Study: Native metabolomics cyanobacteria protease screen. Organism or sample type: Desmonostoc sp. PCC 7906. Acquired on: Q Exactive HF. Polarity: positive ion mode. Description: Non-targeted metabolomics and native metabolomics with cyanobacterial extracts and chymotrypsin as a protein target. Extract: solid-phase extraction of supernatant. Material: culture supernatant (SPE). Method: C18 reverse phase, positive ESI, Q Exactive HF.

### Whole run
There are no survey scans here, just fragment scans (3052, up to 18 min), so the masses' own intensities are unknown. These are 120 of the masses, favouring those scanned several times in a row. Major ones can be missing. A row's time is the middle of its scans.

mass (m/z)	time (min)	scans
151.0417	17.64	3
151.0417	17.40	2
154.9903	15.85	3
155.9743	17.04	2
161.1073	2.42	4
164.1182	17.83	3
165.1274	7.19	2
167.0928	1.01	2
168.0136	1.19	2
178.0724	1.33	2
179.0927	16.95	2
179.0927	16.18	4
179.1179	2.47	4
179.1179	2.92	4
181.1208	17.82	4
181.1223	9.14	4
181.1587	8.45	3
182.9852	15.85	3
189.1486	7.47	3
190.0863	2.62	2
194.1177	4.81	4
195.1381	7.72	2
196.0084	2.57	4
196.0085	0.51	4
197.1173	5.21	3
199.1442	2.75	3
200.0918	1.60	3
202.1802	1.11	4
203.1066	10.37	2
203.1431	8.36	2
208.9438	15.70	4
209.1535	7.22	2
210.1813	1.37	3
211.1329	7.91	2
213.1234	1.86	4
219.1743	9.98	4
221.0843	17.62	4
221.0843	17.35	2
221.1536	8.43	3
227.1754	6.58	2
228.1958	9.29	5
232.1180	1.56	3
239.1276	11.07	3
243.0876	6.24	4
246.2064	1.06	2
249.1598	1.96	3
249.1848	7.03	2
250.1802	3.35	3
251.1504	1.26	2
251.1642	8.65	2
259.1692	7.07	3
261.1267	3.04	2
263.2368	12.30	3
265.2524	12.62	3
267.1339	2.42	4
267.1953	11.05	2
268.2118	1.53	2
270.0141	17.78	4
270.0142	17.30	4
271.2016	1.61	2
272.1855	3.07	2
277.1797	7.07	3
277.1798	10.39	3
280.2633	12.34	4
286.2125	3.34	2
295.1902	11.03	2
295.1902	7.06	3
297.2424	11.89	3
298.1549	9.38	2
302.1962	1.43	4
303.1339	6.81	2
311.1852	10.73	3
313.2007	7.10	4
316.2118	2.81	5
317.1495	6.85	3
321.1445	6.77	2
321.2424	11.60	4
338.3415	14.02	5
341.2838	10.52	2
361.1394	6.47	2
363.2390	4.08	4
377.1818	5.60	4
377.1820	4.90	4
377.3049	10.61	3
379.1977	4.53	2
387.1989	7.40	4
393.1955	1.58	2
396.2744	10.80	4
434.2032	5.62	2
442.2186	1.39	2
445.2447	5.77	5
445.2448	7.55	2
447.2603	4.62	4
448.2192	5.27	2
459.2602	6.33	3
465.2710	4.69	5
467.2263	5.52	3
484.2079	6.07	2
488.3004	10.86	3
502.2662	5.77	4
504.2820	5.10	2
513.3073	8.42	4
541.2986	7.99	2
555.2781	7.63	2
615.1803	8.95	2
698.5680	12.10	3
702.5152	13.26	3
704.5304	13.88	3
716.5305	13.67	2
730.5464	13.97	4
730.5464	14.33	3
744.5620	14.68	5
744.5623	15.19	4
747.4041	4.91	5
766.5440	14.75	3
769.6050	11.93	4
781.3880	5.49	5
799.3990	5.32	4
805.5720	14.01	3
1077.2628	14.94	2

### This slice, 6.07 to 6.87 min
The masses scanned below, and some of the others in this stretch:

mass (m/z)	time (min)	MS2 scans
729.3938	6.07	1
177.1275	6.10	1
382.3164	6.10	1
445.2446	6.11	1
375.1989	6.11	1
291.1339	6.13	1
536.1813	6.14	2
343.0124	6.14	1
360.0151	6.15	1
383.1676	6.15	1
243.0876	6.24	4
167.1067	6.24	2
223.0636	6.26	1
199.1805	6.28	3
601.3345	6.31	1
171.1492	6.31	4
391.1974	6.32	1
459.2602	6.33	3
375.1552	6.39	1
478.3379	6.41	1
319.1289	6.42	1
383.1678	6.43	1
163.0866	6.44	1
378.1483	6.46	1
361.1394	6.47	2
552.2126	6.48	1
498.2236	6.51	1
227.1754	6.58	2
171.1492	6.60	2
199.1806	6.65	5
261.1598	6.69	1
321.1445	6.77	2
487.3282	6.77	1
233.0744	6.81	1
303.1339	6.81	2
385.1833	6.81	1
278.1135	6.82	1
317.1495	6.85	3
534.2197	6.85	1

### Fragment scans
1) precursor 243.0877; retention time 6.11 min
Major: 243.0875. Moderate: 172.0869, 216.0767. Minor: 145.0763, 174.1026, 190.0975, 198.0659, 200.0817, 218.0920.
[M+H]+, C12H10N4O2, Cc1cc2nc3nc(O)nc(O)c3nc2cc1C, lumichrome [level 2].
Peak assignments:
  172.0869 C10H10N3+ (loss of C2HNO2)
  198.0659 C11H8N3O+ (loss of CH3NO)
  200.0817 C11H10N3O+ (loss of HNCO)
  216.0767 C11H10N3O2+ (loss of HCN)
  243.0875 C12H11N4O2+ precursor

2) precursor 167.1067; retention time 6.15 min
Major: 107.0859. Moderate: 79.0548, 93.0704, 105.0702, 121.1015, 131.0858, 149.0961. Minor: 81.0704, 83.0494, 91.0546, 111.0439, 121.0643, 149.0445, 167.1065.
Composition C10H15O2+; not identified further. Confidence 1.00.
Peak assignments:
  79.0548 C6H7+ (loss of C4H8O2)
  91.0546 C7H7+ (loss of C3H8O2)
  93.0704 C7H9+ (loss of C3H6O2)
  105.0702 C8H9+ (loss of C2H6O2)
  107.0859 C8H11+ (loss of C2H4O2)
  121.0643 C8H9O+ (loss of C2H6O)
  121.1015 C9H13+ (loss of CH2O2)
  131.0858 C10H11+ (loss of 2 H2O)
  149.0961 C10H13O+ (loss of H2O)
  167.1065 C10H15O2+ precursor

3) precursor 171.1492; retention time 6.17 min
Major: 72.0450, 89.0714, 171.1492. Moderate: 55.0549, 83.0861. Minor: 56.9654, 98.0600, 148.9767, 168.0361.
Ion C9H19N2O+, likely [M+H]+ of C9H18N2O; structure open. Confidence 0.90.
Structure candidates for C9H18N2O [M+H]+, most likely first:
  3-Cyclohexyl-1,1-dimethylurea, CN(C)C(=O)NC1CCCCC1, p=0.28
  other, p=0.72
Peak assignments:
  55.0549 C4H7+
  72.0450 C3H6NO+ (loss of C6H13N)
  83.0861 C6H11+ (loss of C3H8N2O)
  89.0714 C3H9N2O+ (loss of C6H10)
  171.1492 C9H19N2O+ precursor

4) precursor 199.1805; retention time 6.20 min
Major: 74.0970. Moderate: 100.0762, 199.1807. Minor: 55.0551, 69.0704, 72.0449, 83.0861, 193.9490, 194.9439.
Ion C11H23N2O+, likely [M+H]+ of C11H22N2O; structure open. Confidence 0.96.
Structure candidates for C11H22N2O [M+H]+, most likely first:
  3-cyclohexyl-1,1-diethylurea, CCN(CC)C(=O)NC1CCCCC1, p=0.20
  other, p=0.80
Peak assignments:
  72.0449 C3H6NO+
  74.0970 C4H12N+
  83.0861 C6H11+
  100.0762 C5H10NO+ (loss of C6H13N)
  199.1807 C11H23N2O+ precursor

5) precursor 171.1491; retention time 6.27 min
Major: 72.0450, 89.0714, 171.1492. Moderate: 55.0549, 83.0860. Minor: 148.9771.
Ion C9H19N2O+, likely [M+H]+ of C9H18N2O; structure open. Confidence 0.91.
Structure candidates for C9H18N2O [M+H]+, most likely first:
  3-Cyclohexyl-1,1-dimethylurea, CN(C)C(=O)NC1CCCCC1, p=0.28
  other, p=0.72
Peak assignments:
  55.0549 C4H7+
  72.0450 C3H6NO+ (loss of C6H13N)
  83.0860 C6H11+ (loss of C3H8N2O)
  89.0714 C3H9N2O+ (loss of C6H10)
  171.1492 C9H19N2O+ precursor

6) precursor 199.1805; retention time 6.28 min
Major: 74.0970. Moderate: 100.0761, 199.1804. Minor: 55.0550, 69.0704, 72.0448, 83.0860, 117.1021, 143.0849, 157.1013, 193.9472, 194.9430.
Ion C11H23N2O+, likely [M+H]+ of C11H22N2O; structure open. Confidence 0.95. Likely class: Organic carbonic acids and derivatives.
Structure candidates for C11H22N2O [M+H]+, most likely first:
  3-cyclohexyl-1,1-diethylurea, CCN(CC)C(=O)NC1CCCCC1, p=0.20
  other, p=0.80
Peak assignments:
  72.0448 C3H6NO+
  74.0970 C4H12N+
  83.0860 C6H11+
  100.0761 C5H10NO+ (loss of C6H13N)
  199.1804 C11H23N2O+ precursor

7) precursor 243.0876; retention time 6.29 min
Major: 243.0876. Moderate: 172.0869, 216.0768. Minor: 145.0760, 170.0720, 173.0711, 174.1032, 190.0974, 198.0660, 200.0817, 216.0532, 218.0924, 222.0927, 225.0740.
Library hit: lumichrome; C12H10N4O2; [M+H]+; Cc1cc2nc3nc(O)nc(O)c3nc2cc1C. Compound class: Organoheterocyclic compounds / Pteridines and derivatives.
Peak assignments:
  172.0869 C10H10N3+ (loss of C2HNO2)
  198.0660 C11H8N3O+ (loss of CH3NO)
  200.0817 C11H10N3O+ (loss of HNCO)
  216.0768 C11H10N3O2+ (loss of HCN)
  243.0876 C12H11N4O2+ precursor

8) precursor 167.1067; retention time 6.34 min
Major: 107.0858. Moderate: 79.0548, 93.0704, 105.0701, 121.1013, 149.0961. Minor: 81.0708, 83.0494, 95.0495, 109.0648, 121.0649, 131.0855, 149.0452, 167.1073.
Composition C10H15O2+; not identified further. Confidence 1.00.
Peak assignments:
  79.0548 C6H7+ (loss of C4H8O2)
  93.0704 C7H9+ (loss of C3H6O2)
  105.0701 C8H9+ (loss of C2H6O2)
  107.0858 C8H11+ (loss of C2H4O2)
  121.0649 C8H9O+ (loss of C2H6O)
  121.1013 C9H13+ (loss of CH2O2)
  131.0855 C10H11+ (loss of 2 H2O)
  149.0961 C10H13O+ (loss of H2O)
  167.1073 C10H15O2+ precursor

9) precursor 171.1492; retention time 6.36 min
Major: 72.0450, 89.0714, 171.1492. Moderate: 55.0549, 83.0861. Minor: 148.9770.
Ion C9H19N2O+, likely [M+H]+ of C9H18N2O; structure open. Confidence 0.91.
Structure candidates for C9H18N2O [M+H]+, most likely first:
  3-Cyclohexyl-1,1-dimethylurea, CN(C)C(=O)NC1CCCCC1, p=0.28
  other, p=0.72
Peak assignments:
  55.0549 C4H7+
  72.0450 C3H6NO+ (loss of C6H13N)
  83.0861 C6H11+ (loss of C3H8N2O)
  89.0714 C3H9N2O+ (loss of C6H10)
  171.1492 C9H19N2O+ precursor

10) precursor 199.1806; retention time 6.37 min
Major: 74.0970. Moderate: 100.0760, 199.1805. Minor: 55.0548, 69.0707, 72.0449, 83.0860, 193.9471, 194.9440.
Ion C11H23N2O+, likely [M+H]+ of C11H22N2O; structure open. Confidence 0.96. Likely class: Organic carbonic acids and derivatives.
Structure candidates for C11H22N2O [M+H]+, most likely first:
  3-cyclohexyl-1,1-diethylurea, CCN(CC)C(=O)NC1CCCCC1, p=0.20
  other, p=0.80
Peak assignments:
  72.0449 C3H6NO+
  74.0970 C4H12N+
  83.0860 C6H11+
  100.0760 C5H10NO+ (loss of C6H13N)
  199.1805 C11H23N2O+ precursor

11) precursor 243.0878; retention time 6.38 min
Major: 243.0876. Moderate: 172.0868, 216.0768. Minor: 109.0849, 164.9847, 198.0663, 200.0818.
C12H10N4O2, seen as [M+H]+; assigned to lumichrome, Cc1cc2nc3[nH]c(=O)[nH]c(=O)c3nc2cc1C. Confidence 0.94. Likely class: Pteridines and derivatives.
Structure candidates for C12H10N4O2 [M+H]+, most likely first:
  lumichrome, Cc1cc2nc3[nH]c(=O)[nH]c(=O)c3nc2cc1C, p=0.94
  other, p=0.06
Peak assignments:
  172.0868 C10H10N3+ (loss of C2HNO2)
  198.0663 C11H8N3O+ (loss of CH3NO)
  200.0818 C11H10N3O+ (loss of HNCO)
  216.0768 C11H10N3O2+ (loss of HCN)
  243.0876 C12H11N4O2+ precursor

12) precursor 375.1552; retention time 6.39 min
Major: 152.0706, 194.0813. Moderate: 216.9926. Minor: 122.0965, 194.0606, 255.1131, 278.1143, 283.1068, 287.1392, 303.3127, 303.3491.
Ion C19H23N2O6+, likely [M+H]+ of C19H22N2O6; structure open. Confidence 0.79.
Structure candidates for C19H22N2O6 [M+H]+, most likely first:
  Cc1c(C=O)[nH]c(Cc2[nH]c(C=O)c(C)c2CCC(=O)O)c1CCC(=O)O, p=0.46
  Cc1c(Cc2[nH]c(C=O)c(CCC(=O)O)c2C)[nH]c(C=O)c1CCC(=O)O (in silico), p=0.03
  other, p=0.51
Peak assignments:
  152.0706 C8H10NO2+
  194.0813 C10H12NO3+
  255.1131 C15H15N2O2+
  287.1392 C16H19N2O3+ (loss of C3H4O3)

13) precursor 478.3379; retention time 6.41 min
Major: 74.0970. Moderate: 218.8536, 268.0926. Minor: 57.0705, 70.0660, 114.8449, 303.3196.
Tentative formulas, best first: C24H48NO8+ 0.27. Small ions: 74.0970 C4H12N+, 57.0705 C4H9+.

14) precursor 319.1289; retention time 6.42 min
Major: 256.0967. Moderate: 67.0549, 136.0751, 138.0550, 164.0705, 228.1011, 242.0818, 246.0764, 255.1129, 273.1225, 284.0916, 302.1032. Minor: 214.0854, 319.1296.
Composition C16H19N2O5+; not identified further. Confidence 1.00.
Peak assignments:
  67.0549 C5H7+
  136.0751 C8H10NO+
  138.0550 C7H8NO2+
  164.0705 C9H10NO2+
  242.0818 C14H12NO3+ (loss of C2H7NO2)
  246.0764 C13H12NO4+ (loss of C3H7NO)
  255.1129 C15H15N2O2+ (loss of CH2O2 + H2O)
  256.0967 C15H14NO3+ (loss of CH5NO2)
  284.0916 C16H14NO4+ (loss of H2O + NH3)
  302.1032 C16H16NO5+ (loss of NH3)
  319.1296 C16H19N2O5+ precursor

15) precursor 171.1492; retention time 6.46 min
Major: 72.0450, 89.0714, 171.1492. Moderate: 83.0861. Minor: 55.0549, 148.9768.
Ion C9H19N2O+, likely [M+H]+ of C9H18N2O; structure open. Confidence 0.91.
Structure candidates for C9H18N2O [M+H]+, most likely first:
  3-Cyclohexyl-1,1-dimethylurea, CN(C)C(=O)NC1CCCCC1, p=0.28
  other, p=0.72
Peak assignments:
  55.0549 C4H7+
  72.0450 C3H6NO+ (loss of C6H13N)
  83.0861 C6H11+ (loss of C3H8N2O)
  89.0714 C3H9N2O+ (loss of C6H10)
  171.1492 C9H19N2O+ precursor

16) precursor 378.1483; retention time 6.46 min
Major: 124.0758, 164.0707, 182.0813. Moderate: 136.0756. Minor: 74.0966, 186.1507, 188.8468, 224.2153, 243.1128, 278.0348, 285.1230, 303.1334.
Ion C18H24N3O4S+, likely [M+H]+ of C18H23N3O4S; structure open. Confidence 0.73.
Peak assignments:
  74.0966 C4H12N+
  124.0758 C7H10NO+
  136.0756 C8H10NO+
  164.0707 C9H10NO2+
  182.0813 C9H12NO3+
  243.1128 C14H15N2O2+

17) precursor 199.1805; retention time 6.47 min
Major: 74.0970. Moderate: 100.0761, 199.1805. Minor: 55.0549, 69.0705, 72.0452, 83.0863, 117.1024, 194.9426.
Composition C11H23N2O+; not identified further. Confidence 1.00. Likely class: Organic carbonic acids and derivatives. Possibly formed in the source.
Peak assignments:
  72.0452 C3H6NO+
  74.0970 C4H12N+
  83.0863 C6H11+
  100.0761 C5H10NO+ (loss of C6H13N)
  199.1805 C11H23N2O+ precursor

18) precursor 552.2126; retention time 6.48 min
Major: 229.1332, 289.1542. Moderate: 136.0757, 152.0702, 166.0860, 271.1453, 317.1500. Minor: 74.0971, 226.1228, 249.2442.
Small ions: 136.0757 C8H10NO+, 74.0971 C4H12N+.

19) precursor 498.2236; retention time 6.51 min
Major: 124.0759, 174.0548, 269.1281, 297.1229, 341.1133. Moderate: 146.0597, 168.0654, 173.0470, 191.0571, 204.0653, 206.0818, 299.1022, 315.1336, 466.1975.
Best ion formula, uncertain: C26H32N3O7+. Confidence 0.70.
Peak assignments:
  124.0759 C7H10NO+
  146.0597 C9H8NO+
  168.0654 C8H10NO3+
  173.0470 C10H7NO2+•
  174.0548 C10H8NO2+
  204.0653 C11H10NO3+
  206.0818 C11H12NO3+
  341.1133 C18H17N2O5+
  466.1975 C25H28N3O6+ (loss of CH4O)

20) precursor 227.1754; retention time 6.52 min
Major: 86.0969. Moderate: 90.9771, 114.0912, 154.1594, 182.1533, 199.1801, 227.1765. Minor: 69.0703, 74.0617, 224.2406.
Ion C12H23N2O2+, likely [M+H]+ of C12H22N2O2; structure open. Confidence 0.97.
Structure candidates for C12H22N2O2 [M+H]+, most likely first:
  Cyclo(L-leucyl-leucyl), CC(C)CC1NC(=O)C(CC(C)C)NC1=O, p=0.51
  Cyclo-(Leu-Ile), CCC(C)C1N=C(O)C(CC(C)C)N=C1O, p=0.04
  other, p=0.45
Peak assignments:
  69.0703 C5H9+
  86.0969 C5H12N+
  114.0912 C6H12NO+
  154.1594 C10H20N+ (loss of C2H3NO2)
  199.1801 C11H23N2O+ (loss of CO)
  227.1765 C12H23N2O2+ precursor

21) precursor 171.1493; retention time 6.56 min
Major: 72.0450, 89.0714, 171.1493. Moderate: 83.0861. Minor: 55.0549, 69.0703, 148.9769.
Ion C9H19N2O+, likely [M+H]+ of C9H18N2O; structure open. Confidence 0.91.
Structure candidates for C9H18N2O [M+H]+, most likely first:
  3-Cyclohexyl-1,1-dimethylurea, CN(C)C(=O)NC1CCCCC1, p=0.28
  other, p=0.72
Peak assignments:
  55.0549 C4H7+
  72.0450 C3H6NO+ (loss of C6H13N)
  83.0861 C6H11+ (loss of C3H8N2O)
  89.0714 C3H9N2O+ (loss of C6H10)
  171.1493 C9H19N2O+ precursor

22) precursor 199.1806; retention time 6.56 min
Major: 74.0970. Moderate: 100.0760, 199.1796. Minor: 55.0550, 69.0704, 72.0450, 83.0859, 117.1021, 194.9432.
Composition C11H23N2O+; not identified further. Confidence 1.00. Likely class: Organic carbonic acids and derivatives. Possibly formed in the source.
Peak assignments:
  72.0450 C3H6NO+
  74.0970 C4H12N+
  83.0859 C6H11+
  100.0760 C5H10NO+ (loss of C6H13N)
  199.1796 C11H23N2O+ precursor

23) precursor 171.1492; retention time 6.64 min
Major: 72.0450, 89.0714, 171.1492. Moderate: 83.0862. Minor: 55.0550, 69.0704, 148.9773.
Ion C9H19N2O+, likely [M+H]+ of C9H18N2O; structure open. Confidence 0.91.
Structure candidates for C9H18N2O [M+H]+, most likely first:
  3-Cyclohexyl-1,1-dimethylurea, CN(C)C(=O)NC1CCCCC1, p=0.28
  other, p=0.72
Peak assignments:
  55.0550 C4H7+
  72.0450 C3H6NO+ (loss of C6H13N)
  83.0862 C6H11+ (loss of C3H8N2O)
  89.0714 C3H9N2O+ (loss of C6H10)
  171.1492 C9H19N2O+ precursor

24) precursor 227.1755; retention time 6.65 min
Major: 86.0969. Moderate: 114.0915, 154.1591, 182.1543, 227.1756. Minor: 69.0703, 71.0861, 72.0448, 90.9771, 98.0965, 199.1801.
Composition C12H23N2O2+; not identified further. Confidence 1.00. Likely class: Carboxylic acids and derivatives.
Peak assignments:
  72.0448 C3H6NO+
  86.0969 C5H12N+
  114.0915 C6H12NO+
  154.1591 C10H20N+ (loss of C2H3NO2)
  182.1543 C11H20NO+ (loss of CH3NO)
  199.1801 C11H23N2O+ (loss of CO)
  227.1756 C12H23N2O2+ precursor

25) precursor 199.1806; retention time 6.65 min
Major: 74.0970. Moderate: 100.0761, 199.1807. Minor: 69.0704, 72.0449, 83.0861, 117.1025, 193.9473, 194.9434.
Composition C11H23N2O+; not identified further. Confidence 1.00. Likely class: Organic carbonic acids and derivatives. Possibly formed in the source.
Peak assignments:
  72.0449 C3H6NO+
  74.0970 C4H12N+
  83.0861 C6H11+
  100.0761 C5H10NO+ (loss of C6H13N)
  199.1807 C11H23N2O+ precursor

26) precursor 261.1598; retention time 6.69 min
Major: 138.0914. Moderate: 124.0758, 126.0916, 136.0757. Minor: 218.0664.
Ion C15H21N2O2+, likely [M+H]+ of C15H20N2O2; structure open. Confidence 0.93.
Peak assignments:
  124.0758 C7H10NO+
  126.0916 C7H12NO+
  136.0757 C8H10NO+
  138.0914 C8H12NO+

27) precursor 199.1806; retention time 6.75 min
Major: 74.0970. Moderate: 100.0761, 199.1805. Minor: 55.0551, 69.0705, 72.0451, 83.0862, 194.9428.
Ion C11H23N2O+, likely [M+H]+ of C11H22N2O; structure open. Confidence 0.96.
Structure candidates for C11H22N2O [M+H]+, most likely first:
  3-cyclohexyl-1,1-diethylurea, CCN(CC)C(=O)NC1CCCCC1, p=0.20
  other, p=0.80
Peak assignments:
  72.0451 C3H6NO+
  74.0970 C4H12N+
  83.0862 C6H11+
  100.0761 C5H10NO+ (loss of C6H13N)
  199.1805 C11H23N2O+ precursor

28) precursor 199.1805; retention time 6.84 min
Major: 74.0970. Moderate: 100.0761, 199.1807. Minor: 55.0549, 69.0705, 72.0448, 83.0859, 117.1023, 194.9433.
Ion C11H23N2O+, likely [M+H]+ of C11H22N2O; structure open. Confidence 0.96. Likely class: Organic carbonic acids and derivatives.
Structure candidates for C11H22N2O [M+H]+, most likely first:
  3-cyclohexyl-1,1-diethylurea, CCN(CC)C(=O)NC1CCCCC1, p=0.20
  other, p=0.80
Peak assignments:
  72.0448 C3H6NO+
  74.0970 C4H12N+
  83.0859 C6H11+
  100.0761 C5H10NO+ (loss of C6H13N)
  199.1807 C11H23N2O+ precursor

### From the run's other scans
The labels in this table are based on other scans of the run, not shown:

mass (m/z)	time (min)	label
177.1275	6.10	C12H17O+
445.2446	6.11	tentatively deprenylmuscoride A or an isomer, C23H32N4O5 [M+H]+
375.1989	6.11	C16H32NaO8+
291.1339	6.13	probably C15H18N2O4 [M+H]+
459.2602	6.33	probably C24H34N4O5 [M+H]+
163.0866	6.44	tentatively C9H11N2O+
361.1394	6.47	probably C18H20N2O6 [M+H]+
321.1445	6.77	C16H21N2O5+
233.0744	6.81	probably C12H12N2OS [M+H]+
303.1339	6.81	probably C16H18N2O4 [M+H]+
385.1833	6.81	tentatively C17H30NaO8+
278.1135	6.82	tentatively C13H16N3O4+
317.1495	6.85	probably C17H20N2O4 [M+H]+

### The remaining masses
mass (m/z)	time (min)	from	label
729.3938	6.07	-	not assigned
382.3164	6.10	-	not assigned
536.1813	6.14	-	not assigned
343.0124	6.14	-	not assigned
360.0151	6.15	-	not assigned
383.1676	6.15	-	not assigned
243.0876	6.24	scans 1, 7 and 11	putatively lumichrome, C12H10N4O2 [M+H]+
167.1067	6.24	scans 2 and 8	C10H15O2+
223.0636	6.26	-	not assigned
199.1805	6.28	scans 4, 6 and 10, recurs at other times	probably C11H22N2O [M+H]+ (perhaps background, or a peak's tail)
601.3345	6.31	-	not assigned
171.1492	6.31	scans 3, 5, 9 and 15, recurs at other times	probably C9H18N2O [M+H]+ (perhaps background, or a peak's tail)
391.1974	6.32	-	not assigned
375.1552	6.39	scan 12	probably C19H22N2O6 [M+H]+
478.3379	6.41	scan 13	not assigned
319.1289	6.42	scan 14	C16H19N2O5+
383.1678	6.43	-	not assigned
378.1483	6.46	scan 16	probably C18H23N3O4S [M+H]+
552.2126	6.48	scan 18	not assigned
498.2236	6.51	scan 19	tentatively C26H32N3O7+
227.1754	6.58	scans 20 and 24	probably C12H22N2O2 [M+H]+
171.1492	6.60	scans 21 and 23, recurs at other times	probably C9H18N2O [M+H]+ (perhaps background, or a peak's tail)
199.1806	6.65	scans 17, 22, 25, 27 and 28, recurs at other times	probably C11H22N2O [M+H]+ (perhaps background, or a peak's tail)
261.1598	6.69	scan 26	probably C15H20N2O2 [M+H]+
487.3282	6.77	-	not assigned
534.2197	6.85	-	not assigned